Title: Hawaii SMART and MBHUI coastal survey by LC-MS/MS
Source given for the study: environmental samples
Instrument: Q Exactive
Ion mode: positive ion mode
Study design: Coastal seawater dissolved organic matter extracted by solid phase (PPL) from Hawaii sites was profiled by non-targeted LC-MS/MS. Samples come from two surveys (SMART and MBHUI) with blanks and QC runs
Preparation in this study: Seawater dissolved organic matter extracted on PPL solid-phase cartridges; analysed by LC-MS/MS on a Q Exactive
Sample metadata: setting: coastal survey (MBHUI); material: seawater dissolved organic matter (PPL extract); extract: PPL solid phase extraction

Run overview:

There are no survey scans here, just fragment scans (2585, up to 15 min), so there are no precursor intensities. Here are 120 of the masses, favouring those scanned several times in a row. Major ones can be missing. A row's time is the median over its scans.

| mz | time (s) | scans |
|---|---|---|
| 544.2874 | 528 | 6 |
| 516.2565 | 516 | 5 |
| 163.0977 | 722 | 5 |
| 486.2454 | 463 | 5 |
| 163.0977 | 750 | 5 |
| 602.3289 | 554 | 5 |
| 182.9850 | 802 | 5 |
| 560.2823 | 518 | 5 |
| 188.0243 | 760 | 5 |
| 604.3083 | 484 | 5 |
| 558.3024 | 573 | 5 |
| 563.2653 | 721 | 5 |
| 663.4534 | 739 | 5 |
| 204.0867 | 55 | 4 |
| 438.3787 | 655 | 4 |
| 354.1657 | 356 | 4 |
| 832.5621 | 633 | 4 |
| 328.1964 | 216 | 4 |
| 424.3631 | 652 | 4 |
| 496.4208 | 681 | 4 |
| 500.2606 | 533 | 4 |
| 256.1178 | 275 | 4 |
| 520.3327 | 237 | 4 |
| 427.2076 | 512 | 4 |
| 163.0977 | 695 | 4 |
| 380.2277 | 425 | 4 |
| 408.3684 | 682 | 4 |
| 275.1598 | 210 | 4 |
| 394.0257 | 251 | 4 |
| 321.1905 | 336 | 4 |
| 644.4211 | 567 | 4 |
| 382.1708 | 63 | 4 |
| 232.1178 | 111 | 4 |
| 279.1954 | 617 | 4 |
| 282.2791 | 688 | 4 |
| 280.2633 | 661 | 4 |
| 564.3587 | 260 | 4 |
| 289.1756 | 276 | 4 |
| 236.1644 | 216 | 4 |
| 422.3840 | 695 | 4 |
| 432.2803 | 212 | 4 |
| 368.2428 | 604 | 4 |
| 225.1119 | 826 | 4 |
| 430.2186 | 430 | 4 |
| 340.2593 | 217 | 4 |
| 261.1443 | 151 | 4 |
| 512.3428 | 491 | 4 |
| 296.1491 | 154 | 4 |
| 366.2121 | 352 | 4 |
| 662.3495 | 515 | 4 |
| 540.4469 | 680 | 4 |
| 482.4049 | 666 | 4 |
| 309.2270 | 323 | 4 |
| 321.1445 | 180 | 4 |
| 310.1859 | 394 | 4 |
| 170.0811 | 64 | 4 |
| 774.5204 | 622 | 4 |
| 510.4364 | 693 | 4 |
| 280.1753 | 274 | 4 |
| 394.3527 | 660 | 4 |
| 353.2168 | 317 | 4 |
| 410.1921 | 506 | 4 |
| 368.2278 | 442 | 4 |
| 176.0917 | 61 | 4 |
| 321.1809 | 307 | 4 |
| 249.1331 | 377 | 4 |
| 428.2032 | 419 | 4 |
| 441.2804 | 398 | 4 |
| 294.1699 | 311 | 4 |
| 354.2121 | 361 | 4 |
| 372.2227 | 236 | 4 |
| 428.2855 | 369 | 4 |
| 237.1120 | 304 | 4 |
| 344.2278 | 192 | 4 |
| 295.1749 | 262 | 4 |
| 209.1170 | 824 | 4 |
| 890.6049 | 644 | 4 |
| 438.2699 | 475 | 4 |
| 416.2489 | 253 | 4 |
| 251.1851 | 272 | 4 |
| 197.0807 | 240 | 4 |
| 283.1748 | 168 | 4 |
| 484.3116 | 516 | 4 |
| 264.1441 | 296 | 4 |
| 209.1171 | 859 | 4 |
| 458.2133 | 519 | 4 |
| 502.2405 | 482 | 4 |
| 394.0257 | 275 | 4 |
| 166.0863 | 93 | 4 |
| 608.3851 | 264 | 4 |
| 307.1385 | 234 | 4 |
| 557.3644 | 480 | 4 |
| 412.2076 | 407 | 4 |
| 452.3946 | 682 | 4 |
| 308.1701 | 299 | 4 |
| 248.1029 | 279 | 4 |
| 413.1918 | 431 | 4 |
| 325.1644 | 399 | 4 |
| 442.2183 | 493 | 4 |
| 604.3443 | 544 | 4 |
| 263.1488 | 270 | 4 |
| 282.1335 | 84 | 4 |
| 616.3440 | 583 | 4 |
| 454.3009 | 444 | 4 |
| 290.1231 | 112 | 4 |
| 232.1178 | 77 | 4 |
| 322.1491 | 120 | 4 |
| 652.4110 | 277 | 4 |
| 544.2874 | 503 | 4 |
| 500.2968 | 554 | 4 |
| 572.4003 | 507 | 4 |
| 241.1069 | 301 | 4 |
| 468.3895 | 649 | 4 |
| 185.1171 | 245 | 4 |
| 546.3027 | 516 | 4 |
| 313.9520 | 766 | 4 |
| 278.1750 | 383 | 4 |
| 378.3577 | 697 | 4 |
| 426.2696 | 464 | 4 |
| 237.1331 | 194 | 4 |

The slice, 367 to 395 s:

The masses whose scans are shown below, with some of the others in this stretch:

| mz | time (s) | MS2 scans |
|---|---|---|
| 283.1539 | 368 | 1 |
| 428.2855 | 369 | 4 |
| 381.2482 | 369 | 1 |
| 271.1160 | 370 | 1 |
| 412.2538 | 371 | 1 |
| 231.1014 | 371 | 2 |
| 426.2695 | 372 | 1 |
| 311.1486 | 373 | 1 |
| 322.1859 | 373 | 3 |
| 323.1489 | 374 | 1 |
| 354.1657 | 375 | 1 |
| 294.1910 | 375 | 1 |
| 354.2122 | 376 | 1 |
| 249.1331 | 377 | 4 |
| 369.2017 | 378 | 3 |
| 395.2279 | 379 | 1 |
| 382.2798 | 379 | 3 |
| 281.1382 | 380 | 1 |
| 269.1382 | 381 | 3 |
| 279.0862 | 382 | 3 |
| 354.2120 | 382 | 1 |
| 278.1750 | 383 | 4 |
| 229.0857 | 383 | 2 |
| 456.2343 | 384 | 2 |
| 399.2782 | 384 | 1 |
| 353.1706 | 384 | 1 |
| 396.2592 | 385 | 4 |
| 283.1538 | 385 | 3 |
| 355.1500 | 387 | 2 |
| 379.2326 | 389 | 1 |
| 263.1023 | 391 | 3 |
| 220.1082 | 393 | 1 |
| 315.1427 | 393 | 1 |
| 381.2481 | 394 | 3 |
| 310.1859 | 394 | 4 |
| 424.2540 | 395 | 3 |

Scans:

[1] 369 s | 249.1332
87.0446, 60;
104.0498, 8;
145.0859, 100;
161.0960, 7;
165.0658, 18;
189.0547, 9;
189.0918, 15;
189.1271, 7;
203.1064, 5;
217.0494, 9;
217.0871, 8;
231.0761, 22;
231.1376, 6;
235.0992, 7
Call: Ion C11H21O6+, likely [M+H]+ of C11H20O6; structure open.
Peak formulas, by exact mass: 87.0446: C4H7O2+; 145.0859: C7H13O3+

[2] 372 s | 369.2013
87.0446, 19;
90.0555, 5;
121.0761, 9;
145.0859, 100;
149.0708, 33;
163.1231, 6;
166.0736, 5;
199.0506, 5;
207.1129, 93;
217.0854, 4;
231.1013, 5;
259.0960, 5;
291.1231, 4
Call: Fragments with one fitting formula: 163.1231 C10H15N2+, 145.0859 C7H13O3+, 121.0761 C7H9N2+, 87.0446 C4H7O2+. No confident formula. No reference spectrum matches.

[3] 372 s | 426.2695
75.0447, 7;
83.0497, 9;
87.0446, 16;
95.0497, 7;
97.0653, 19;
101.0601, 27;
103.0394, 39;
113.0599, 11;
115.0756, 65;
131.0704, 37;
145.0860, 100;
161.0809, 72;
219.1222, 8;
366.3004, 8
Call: Tentative composition C19H40NO9+.
Peak formulas, by exact mass: 75.0447: C3H7O2+; 83.0497: C5H7O+; 87.0446: C4H7O2+; 95.0497: C6H7O+; 97.0653: C6H9O+; 101.0601: C5H9O2+; 103.0394: C4H7O3+; 113.0599: C6H9O2+; 115.0756: C6H11O2+; 131.0704: C6H11O3+; 145.0860: C7H13O3+; 161.0809: C7H13O4+

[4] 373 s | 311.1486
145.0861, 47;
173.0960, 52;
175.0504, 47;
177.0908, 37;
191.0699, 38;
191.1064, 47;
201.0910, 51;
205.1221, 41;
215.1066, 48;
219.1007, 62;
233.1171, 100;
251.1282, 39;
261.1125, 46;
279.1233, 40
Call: Ion C16H23O6+, likely [M+H]+ of C16H22O6; structure open.
Peak formulas, by exact mass: 145.0861: C7H13O3+; 173.0960: C12H13O+; 177.0908: C11H13O2+; 191.0699: C11H11O3+; 191.1064: C12H15O2+; 201.0910: C13H13O2+; 205.1221: C13H17O2+; 215.1066: C14H15O2+; 233.1171: C14H17O3+ loss of C2H6O3; 251.1282: C14H19O4+ loss of C2H4O2; 261.1125: C15H17O4+; 279.1233: C15H19O5+ loss of CH4O

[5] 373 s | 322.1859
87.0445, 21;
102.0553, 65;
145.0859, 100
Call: Fragments with one fitting formula: 102.0553 C4H8NO2+, 87.0445 C4H7O2+. No confident formula. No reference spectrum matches.

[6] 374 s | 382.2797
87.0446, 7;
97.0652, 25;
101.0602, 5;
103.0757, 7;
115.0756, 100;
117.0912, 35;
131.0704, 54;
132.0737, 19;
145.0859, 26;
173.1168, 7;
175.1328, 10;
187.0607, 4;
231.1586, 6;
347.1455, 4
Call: Ion C18H40NO7+, likely [M+NH4]+ of C18H36O7; structure open.
Peak formulas, by exact mass: 87.0446: C4H7O2+; 97.0652: C6H9O+; 101.0602: C5H9O2+; 103.0757: C5H11O2+; 115.0756: C6H11O2+; 117.0912: C6H13O2+; 131.0704: C6H11O3+; 145.0859: C7H13O3+; 173.1168: C9H17O3+; 175.1328: C9H19O3+; 187.0607: C8H11O5+

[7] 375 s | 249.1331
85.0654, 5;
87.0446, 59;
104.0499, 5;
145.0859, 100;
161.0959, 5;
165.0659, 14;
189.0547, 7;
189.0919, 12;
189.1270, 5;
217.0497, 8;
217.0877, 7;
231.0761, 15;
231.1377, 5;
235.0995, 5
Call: Ion C11H21O6+, likely [M+H]+ of C11H20O6; structure open.
Peak formulas, by exact mass: 85.0654: C5H9O+; 87.0446: C4H7O2+; 145.0859: C7H13O3+

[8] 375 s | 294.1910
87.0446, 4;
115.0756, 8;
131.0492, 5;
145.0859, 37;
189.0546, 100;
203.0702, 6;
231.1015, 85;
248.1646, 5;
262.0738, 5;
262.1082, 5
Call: Tentative composition C13H28NO6+. The call may need more than this one scan. Much of the strong signal is not assigned to this ion.

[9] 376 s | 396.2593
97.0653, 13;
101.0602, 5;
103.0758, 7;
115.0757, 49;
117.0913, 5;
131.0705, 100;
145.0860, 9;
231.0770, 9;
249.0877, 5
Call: Tentative composition C18H38NO8+.
Peak formulas, by exact mass: 97.0653: C6H9O+; 101.0602: C5H9O2+; 103.0758: C5H11O2+; 115.0757: C6H11O2+; 117.0913: C6H13O2+; 131.0705: C6H11O3+; 145.0860: C7H13O3+

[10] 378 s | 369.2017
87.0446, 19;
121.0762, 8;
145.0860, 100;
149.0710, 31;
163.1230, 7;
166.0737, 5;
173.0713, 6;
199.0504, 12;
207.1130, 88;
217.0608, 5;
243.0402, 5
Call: Candidate ion formulas, none certain: C18H29N2O6+, score 0.59. Top candidate: [M+H]+ of C18H28N2O6. If C18H29N2O6+: fragment formulas: 207.1130 C11H15N2O2+, 199.0504 C11H7N2O2+, 173.0713 C10H9N2O+, 163.1230 C10H15N2+, 149.0710 C8H9N2O+, 145.0860 C7H13O3+, 121.0762 C7H9N2+, 87.0446 C4H7O2+. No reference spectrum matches.

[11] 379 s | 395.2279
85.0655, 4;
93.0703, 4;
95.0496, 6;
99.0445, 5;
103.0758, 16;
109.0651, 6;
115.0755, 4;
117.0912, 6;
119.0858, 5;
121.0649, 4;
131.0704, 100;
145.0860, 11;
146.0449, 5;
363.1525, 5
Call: Fragments with one fitting formula: 145.0860 C7H13O3+, 131.0704 C6H11O3+, 117.0912 C6H13O2+, 109.0651 C7H9O+, 103.0758 C5H11O2+, 95.0496 C6H7O+. Candidate ion formulas, none certain: C18H35O9+, score 0.38. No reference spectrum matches.

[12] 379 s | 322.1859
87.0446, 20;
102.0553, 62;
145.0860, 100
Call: Candidate ion formulas, none certain: C14H28NO7+, score 0.89. If C14H28NO7+: fragments: 145.0860 C7H13O3+, 87.0446 C4H7O2+. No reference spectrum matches.

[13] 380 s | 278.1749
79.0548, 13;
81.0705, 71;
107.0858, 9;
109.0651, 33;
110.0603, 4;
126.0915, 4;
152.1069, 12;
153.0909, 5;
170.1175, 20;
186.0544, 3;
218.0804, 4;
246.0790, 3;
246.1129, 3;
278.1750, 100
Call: Composition C16H24NO3+; not identified further.
Peak formulas, by exact mass: 79.0548: C6H7+; 81.0705: C6H9+; 107.0858: C8H11+; 109.0651: C7H9O+; 110.0603: C6H8NO+; 126.0915: C7H12NO+; 152.1069: C9H14NO+; 153.0909: C9H13O2+; 170.1175: C9H16NO2+; 278.1750: C16H24NO3+ precursor

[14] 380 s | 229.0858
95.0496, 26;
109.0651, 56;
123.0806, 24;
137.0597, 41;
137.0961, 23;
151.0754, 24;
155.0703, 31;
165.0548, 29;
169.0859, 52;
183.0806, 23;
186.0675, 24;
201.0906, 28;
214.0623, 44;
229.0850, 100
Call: Neutral losses: CO to 201.0906, CH2O2 to 183.0806. Fragments with one fitting formula: 123.0806 C8H11O+, 109.0651 C7H9O+, 95.0496 C6H7O+. No confident formula. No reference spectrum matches.

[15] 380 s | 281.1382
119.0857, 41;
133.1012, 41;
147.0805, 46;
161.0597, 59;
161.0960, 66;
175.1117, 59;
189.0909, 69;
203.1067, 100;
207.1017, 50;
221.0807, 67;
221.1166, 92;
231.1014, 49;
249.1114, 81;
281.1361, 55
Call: Neutral losses: C6H10O5 to 119.0857. Fragments with one fitting formula: 147.0805 C10H11O+, 133.1012 C10H13+, 119.0857 C9H11+. No confident formula. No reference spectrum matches.

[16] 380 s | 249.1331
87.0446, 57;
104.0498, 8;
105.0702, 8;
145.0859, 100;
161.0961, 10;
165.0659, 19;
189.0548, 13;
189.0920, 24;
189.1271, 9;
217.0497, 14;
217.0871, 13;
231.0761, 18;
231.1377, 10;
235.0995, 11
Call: Ion C11H21O6+, likely [M+H]+ of C11H20O6; structure open.
Peak formulas, by exact mass: 87.0446: C4H7O2+; 105.0702: C8H9+; 145.0859: C7H13O3+

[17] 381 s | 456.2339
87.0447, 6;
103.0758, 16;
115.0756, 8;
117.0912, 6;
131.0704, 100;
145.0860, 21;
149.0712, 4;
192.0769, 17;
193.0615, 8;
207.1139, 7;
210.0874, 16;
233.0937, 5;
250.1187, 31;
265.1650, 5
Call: Candidate ion formulas, none certain: C21H34N3O8+, score 0.59. Top candidate: [M+H]+ of C21H33N3O8. If C21H34N3O8+: peaks explained: 265.1650 C12H25O6+, 250.1187 C12H16N3O3+, 233.0937 C12H13N2O3+, 210.0874 C9H12N3O3+, 207.1139 C11H15N2O2+, 193.0615 C9H9N2O3+, 192.0769 C9H10N3O2+, 149.0712 C8H9N2O+, 145.0860 C7H13O3+, 131.0704 C6H11O3+, 117.0912 C6H13O2+, 115.0756 C6H11O2+, 103.0758 C5H11O2+, 87.0447 C4H7O2+. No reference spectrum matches.

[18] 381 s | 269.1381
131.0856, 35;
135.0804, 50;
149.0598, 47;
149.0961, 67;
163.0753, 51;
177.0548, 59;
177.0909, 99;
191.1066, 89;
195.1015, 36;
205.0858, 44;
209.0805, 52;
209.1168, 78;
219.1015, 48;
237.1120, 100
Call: Ion C14H21O5+, likely [M+H]+ of C14H20O5; structure open.
Peak formulas, by exact mass: 131.0856: C10H11+; 135.0804: C9H11O+; 149.0598: C9H9O2+; 149.0961: C10H13O+; 163.0753: C10H11O2+; 177.0909: C11H13O2+ loss of C3H8O3; 191.1066: C12H15O2+ loss of C2H6O3; 195.1015: C11H15O3+ loss of C3H6O2; 205.0858: C12H13O3+; 209.0805: C11H13O4+ loss of C3H8O; 219.1015: C13H15O3+; 237.1120: C13H17O4+ loss of CH4O

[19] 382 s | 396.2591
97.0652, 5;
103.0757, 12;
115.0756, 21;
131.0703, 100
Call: Tentative composition C18H38NO8+.
Peak formulas, by exact mass: 97.0652: C6H9O+; 103.0757: C5H11O2+; 115.0756: C6H11O2+; 131.0703: C6H11O3+

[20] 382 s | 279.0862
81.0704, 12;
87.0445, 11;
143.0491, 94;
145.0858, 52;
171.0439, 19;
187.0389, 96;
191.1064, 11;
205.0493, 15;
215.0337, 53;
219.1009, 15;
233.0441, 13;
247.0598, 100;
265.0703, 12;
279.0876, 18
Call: Ion C14H15O6+, likely [M+H]+ of C14H14O6; structure open.
Peak formulas, by exact mass: 81.0704: C6H9+; 87.0445: C4H7O2+; 143.0491: C10H7O+; 171.0439: C11H7O2+; 187.0389: C11H7O3+ loss of C3H8O3; 191.1064: C12H15O2+ loss of C2O4; 205.0493: C11H9O4+ loss of C3H6O2; 215.0337: C12H7O4+; 279.0876: C14H15O6+ precursor

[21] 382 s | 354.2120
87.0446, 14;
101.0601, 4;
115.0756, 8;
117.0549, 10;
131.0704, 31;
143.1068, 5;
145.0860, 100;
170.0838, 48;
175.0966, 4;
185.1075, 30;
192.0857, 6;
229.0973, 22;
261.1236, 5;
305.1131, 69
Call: Ion C15H32NO8+, likely [M+NH4]+ of C15H28O8; structure open. Much of the strong signal is not assigned to this ion.

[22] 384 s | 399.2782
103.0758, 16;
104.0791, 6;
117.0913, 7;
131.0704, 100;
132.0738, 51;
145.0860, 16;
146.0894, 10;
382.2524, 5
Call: Ion C18H40NO8+, likely [M+NH4]+ of C18H36O8; structure open. The selected precursor is its M+1 isotope peak.

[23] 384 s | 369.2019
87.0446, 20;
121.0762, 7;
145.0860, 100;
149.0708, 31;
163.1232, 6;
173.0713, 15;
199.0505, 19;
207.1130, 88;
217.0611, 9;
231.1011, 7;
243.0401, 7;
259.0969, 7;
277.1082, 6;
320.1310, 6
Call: Fragments with one fitting formula: 163.1232 C10H15N2+, 145.0860 C7H13O3+, 121.0762 C7H9N2+, 87.0446 C4H7O2+. No confident formula. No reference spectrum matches.

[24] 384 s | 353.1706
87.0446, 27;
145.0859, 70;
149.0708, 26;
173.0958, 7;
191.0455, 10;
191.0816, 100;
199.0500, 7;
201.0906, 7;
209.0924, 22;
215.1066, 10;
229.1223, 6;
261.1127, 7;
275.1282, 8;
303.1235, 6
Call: Tentatively COc1ccc(NC(C)=O)cc1N(CCOC(C)=O)CCOC(C)=O (C17H24N2O6, [M+H]+).
Structure candidates for C17H24N2O6 [M+H]+, most likely first: COc1ccc(NC(C)=O)cc1N(CCOC(C)=O)CCOC(C)=O, p=66%; something else, p=34%
Peak formulas, by exact mass: 87.0446: C4H7O2+; 145.0859: C7H13O3+; 149.0708: C8H9N2O+; 173.0958: C12H13O+; 191.0455: C9H7N2O3+; 191.0816: C10H11N2O2+; 209.0924: C10H13N2O3+; 215.1066: C14H15O2+; 229.1223: C15H17O2+; 261.1127: C15H17O4+ loss of C2H8N2O2; 275.1282: C16H19O4+ loss of CH6N2O2

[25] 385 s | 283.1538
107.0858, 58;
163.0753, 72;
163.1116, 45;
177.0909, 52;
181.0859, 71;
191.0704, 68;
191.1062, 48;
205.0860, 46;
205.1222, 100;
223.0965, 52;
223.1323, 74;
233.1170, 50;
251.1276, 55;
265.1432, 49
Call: Ion C15H23O5+, likely [M+H]+ of C15H22O5; structure open. This scan alone may not settle the call.
Peak formulas, by exact mass: 107.0858: C8H11+; 163.0753: C10H11O2+; 163.1116: C11H15O+; 177.0909: C11H13O2+; 181.0859: C10H13O3+; 205.0860: C12H13O3+; 205.1222: C13H17O2+ loss of C2H6O3; 223.0965: C12H15O4+ loss of C3H8O; 233.1170: C14H17O3+; 251.1276: C14H19O4+ loss of CH4O

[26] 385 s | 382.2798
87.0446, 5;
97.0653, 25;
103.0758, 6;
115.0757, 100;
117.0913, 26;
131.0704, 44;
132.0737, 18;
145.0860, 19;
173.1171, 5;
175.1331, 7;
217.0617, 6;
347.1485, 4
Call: Ion C18H40NO7+, likely [M+NH4]+ of C18H36O7; structure open.
Peak formulas, by exact mass: 87.0446: C4H7O2+; 97.0653: C6H9O+; 103.0758: C5H11O2+; 115.0757: C6H11O2+; 117.0913: C6H13O2+; 131.0704: C6H11O3+; 145.0860: C7H13O3+; 173.1171: C9H17O3+; 175.1331: C9H19O3+

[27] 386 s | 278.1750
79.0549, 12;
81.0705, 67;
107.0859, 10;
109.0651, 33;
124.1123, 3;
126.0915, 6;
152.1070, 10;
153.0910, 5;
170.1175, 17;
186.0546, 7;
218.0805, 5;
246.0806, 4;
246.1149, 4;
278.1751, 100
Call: Composition C16H24NO3+; not identified further.
Peak formulas, by exact mass: 79.0549: C6H7+; 81.0705: C6H9+; 107.0859: C8H11+; 109.0651: C7H9O+; 124.1123: C8H14N+; 126.0915: C7H12NO+; 152.1070: C9H14NO+; 153.0910: C9H13O2+; 170.1175: C9H16NO2+; 278.1751: C16H24NO3+ precursor

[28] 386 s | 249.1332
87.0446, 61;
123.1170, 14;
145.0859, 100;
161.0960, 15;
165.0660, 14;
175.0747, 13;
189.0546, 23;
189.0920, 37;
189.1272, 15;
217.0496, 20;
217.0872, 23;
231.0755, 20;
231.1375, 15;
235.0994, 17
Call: Ion C11H21O6+, likely [M+H]+ of C11H20O6; structure open.

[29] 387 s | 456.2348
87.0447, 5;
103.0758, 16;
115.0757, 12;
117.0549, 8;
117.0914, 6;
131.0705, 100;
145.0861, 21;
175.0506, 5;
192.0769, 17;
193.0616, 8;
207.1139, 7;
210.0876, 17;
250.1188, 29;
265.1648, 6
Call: Ion C24H35NNaO6+, likely [M+Na]+ of C24H35NO6; structure open. This ion alone may not settle the call.
Peak formulas, by exact mass: 87.0447: C4H7O2+; 103.0758: C5H11O2+; 115.0757: C6H11O2+; 117.0549: C5H9O3+; 117.0914: C6H13O2+; 131.0705: C6H11O3+; 145.0861: C7H13O3+; 265.1648: C12H25O6+

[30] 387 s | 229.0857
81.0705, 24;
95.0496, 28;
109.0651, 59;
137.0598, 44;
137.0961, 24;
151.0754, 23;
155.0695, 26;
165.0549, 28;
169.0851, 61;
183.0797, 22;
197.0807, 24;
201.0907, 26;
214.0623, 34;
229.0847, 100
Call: Neutral losses: CO to 201.0907. Fragments with one fitting formula: 109.0651 C7H9O+, 95.0496 C6H7O+, 81.0705 C6H9+. No confident formula. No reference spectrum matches.

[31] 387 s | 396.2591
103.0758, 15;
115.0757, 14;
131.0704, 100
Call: Tentative composition C18H38NO8+.
Peak formulas, by exact mass: 103.0758: C5H11O2+; 115.0757: C6H11O2+; 131.0704: C6H11O3+

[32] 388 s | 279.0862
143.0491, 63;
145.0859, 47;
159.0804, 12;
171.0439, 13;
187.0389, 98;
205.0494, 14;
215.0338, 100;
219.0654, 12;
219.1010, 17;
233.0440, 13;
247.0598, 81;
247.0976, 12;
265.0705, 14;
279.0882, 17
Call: Ion C14H15O6+, likely [M+H]+ of C14H14O6; structure open.
Peak formulas, by exact mass: 143.0491: C10H7O+; 159.0804: C11H11O+; 171.0439: C11H7O2+; 187.0389: C11H7O3+ loss of C3H8O3; 205.0494: C11H9O4+ loss of C3H6O2; 215.0338: C12H7O4+; 219.0654: C12H11O4+ loss of C2H4O2; 265.0705: C13H13O6+ loss of CH2; 279.0882: C14H15O6+ precursor

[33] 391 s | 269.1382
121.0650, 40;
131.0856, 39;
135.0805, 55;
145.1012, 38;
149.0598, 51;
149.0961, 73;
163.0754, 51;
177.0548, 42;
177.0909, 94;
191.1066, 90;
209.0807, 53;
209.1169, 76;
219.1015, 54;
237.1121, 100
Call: Ion C14H21O5+, likely [M+H]+ of C14H20O5; structure open.
Peak formulas, by exact mass: 121.0650: C8H9O+; 131.0856: C10H11+; 135.0805: C9H11O+; 145.1012: C11H13+; 149.0598: C9H9O2+; 149.0961: C10H13O+; 163.0754: C10H11O2+; 177.0909: C11H13O2+ loss of C3H8O3; 191.1066: C12H15O2+ loss of C2H6O3; 209.0807: C11H13O4+ loss of C3H8O; 219.1015: C13H15O3+; 237.1121: C13H17O4+ loss of CH4O

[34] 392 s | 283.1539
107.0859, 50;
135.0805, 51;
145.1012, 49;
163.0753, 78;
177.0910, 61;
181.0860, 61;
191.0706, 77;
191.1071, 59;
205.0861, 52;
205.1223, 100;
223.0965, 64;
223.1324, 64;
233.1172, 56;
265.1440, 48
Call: Ion C15H23O5+, likely [M+H]+ of C15H22O5; structure open.
Peak formulas, by exact mass: 107.0859: C8H11+; 135.0805: C9H11O+; 145.1012: C11H13+; 163.0753: C10H11O2+; 177.0910: C11H13O2+; 181.0860: C10H13O3+; 191.1071: C12H15O2+ loss of C3H8O3; 205.0861: C12H13O3+; 205.1223: C13H17O2+ loss of C2H6O3; 223.0965: C12H15O4+ loss of C3H8O; 233.1172: C14H17O3+; 265.1440: C15H21O4+ loss of H2O

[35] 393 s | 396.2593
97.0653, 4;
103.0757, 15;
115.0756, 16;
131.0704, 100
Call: Tentative composition C18H38NO8+.
Peak formulas, by exact mass: 97.0653: C6H9O+; 103.0757: C5H11O2+; 115.0756: C6H11O2+; 131.0704: C6H11O3+

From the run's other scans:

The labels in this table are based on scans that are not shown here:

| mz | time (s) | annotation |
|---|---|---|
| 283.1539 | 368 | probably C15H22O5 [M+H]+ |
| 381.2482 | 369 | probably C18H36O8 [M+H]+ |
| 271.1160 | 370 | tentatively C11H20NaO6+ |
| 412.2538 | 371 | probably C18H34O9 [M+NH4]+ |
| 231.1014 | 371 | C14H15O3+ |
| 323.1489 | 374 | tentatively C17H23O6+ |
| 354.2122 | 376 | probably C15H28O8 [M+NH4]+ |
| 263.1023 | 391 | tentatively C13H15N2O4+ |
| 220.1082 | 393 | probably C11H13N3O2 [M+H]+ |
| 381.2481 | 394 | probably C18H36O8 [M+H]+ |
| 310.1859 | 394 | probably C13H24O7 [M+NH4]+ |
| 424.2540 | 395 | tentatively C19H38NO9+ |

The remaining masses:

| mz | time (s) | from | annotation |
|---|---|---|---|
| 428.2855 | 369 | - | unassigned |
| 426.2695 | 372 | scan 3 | tentatively C19H40NO9+ |
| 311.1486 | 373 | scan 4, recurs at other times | probably C16H22O6 [M+H]+ (perhaps background, or a peak's tail) |
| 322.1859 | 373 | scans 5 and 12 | unassigned |
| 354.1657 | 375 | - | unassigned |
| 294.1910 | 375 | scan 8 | tentatively C13H28NO6+ (the spectrum may be mixed) |
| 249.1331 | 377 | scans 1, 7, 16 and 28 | probably C11H20O6 [M+H]+ |
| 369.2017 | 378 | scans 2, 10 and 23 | unassigned |
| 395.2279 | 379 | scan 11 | unassigned |
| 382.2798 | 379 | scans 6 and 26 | probably C18H36O7 [M+NH4]+ |
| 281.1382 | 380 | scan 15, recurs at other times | unassigned (perhaps background, or a peak's tail) |
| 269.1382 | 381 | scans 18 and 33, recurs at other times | probably C14H20O5 [M+H]+ (perhaps background, or a peak's tail) |
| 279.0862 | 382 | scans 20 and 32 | probably C14H14O6 [M+H]+ |
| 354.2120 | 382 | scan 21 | probably C15H28O8 [M+NH4]+ (the spectrum may be mixed) |
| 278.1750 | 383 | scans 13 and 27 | C16H24NO3+ |
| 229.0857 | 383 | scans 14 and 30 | unassigned |
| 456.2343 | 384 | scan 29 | probably C24H35NO6 [M+Na]+ |
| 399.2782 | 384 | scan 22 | perhaps an isotope peak of C18H40NO8+ |
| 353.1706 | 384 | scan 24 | tentatively COc1ccc(NC(C)=O)cc1N(CCOC(C)=O)CCOC(C)=O, C17H24N2O6 [M+H]+ |
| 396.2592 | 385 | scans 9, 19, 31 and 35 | tentatively C18H38NO8+ |
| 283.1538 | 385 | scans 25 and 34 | probably C15H22O5 [M+H]+ |
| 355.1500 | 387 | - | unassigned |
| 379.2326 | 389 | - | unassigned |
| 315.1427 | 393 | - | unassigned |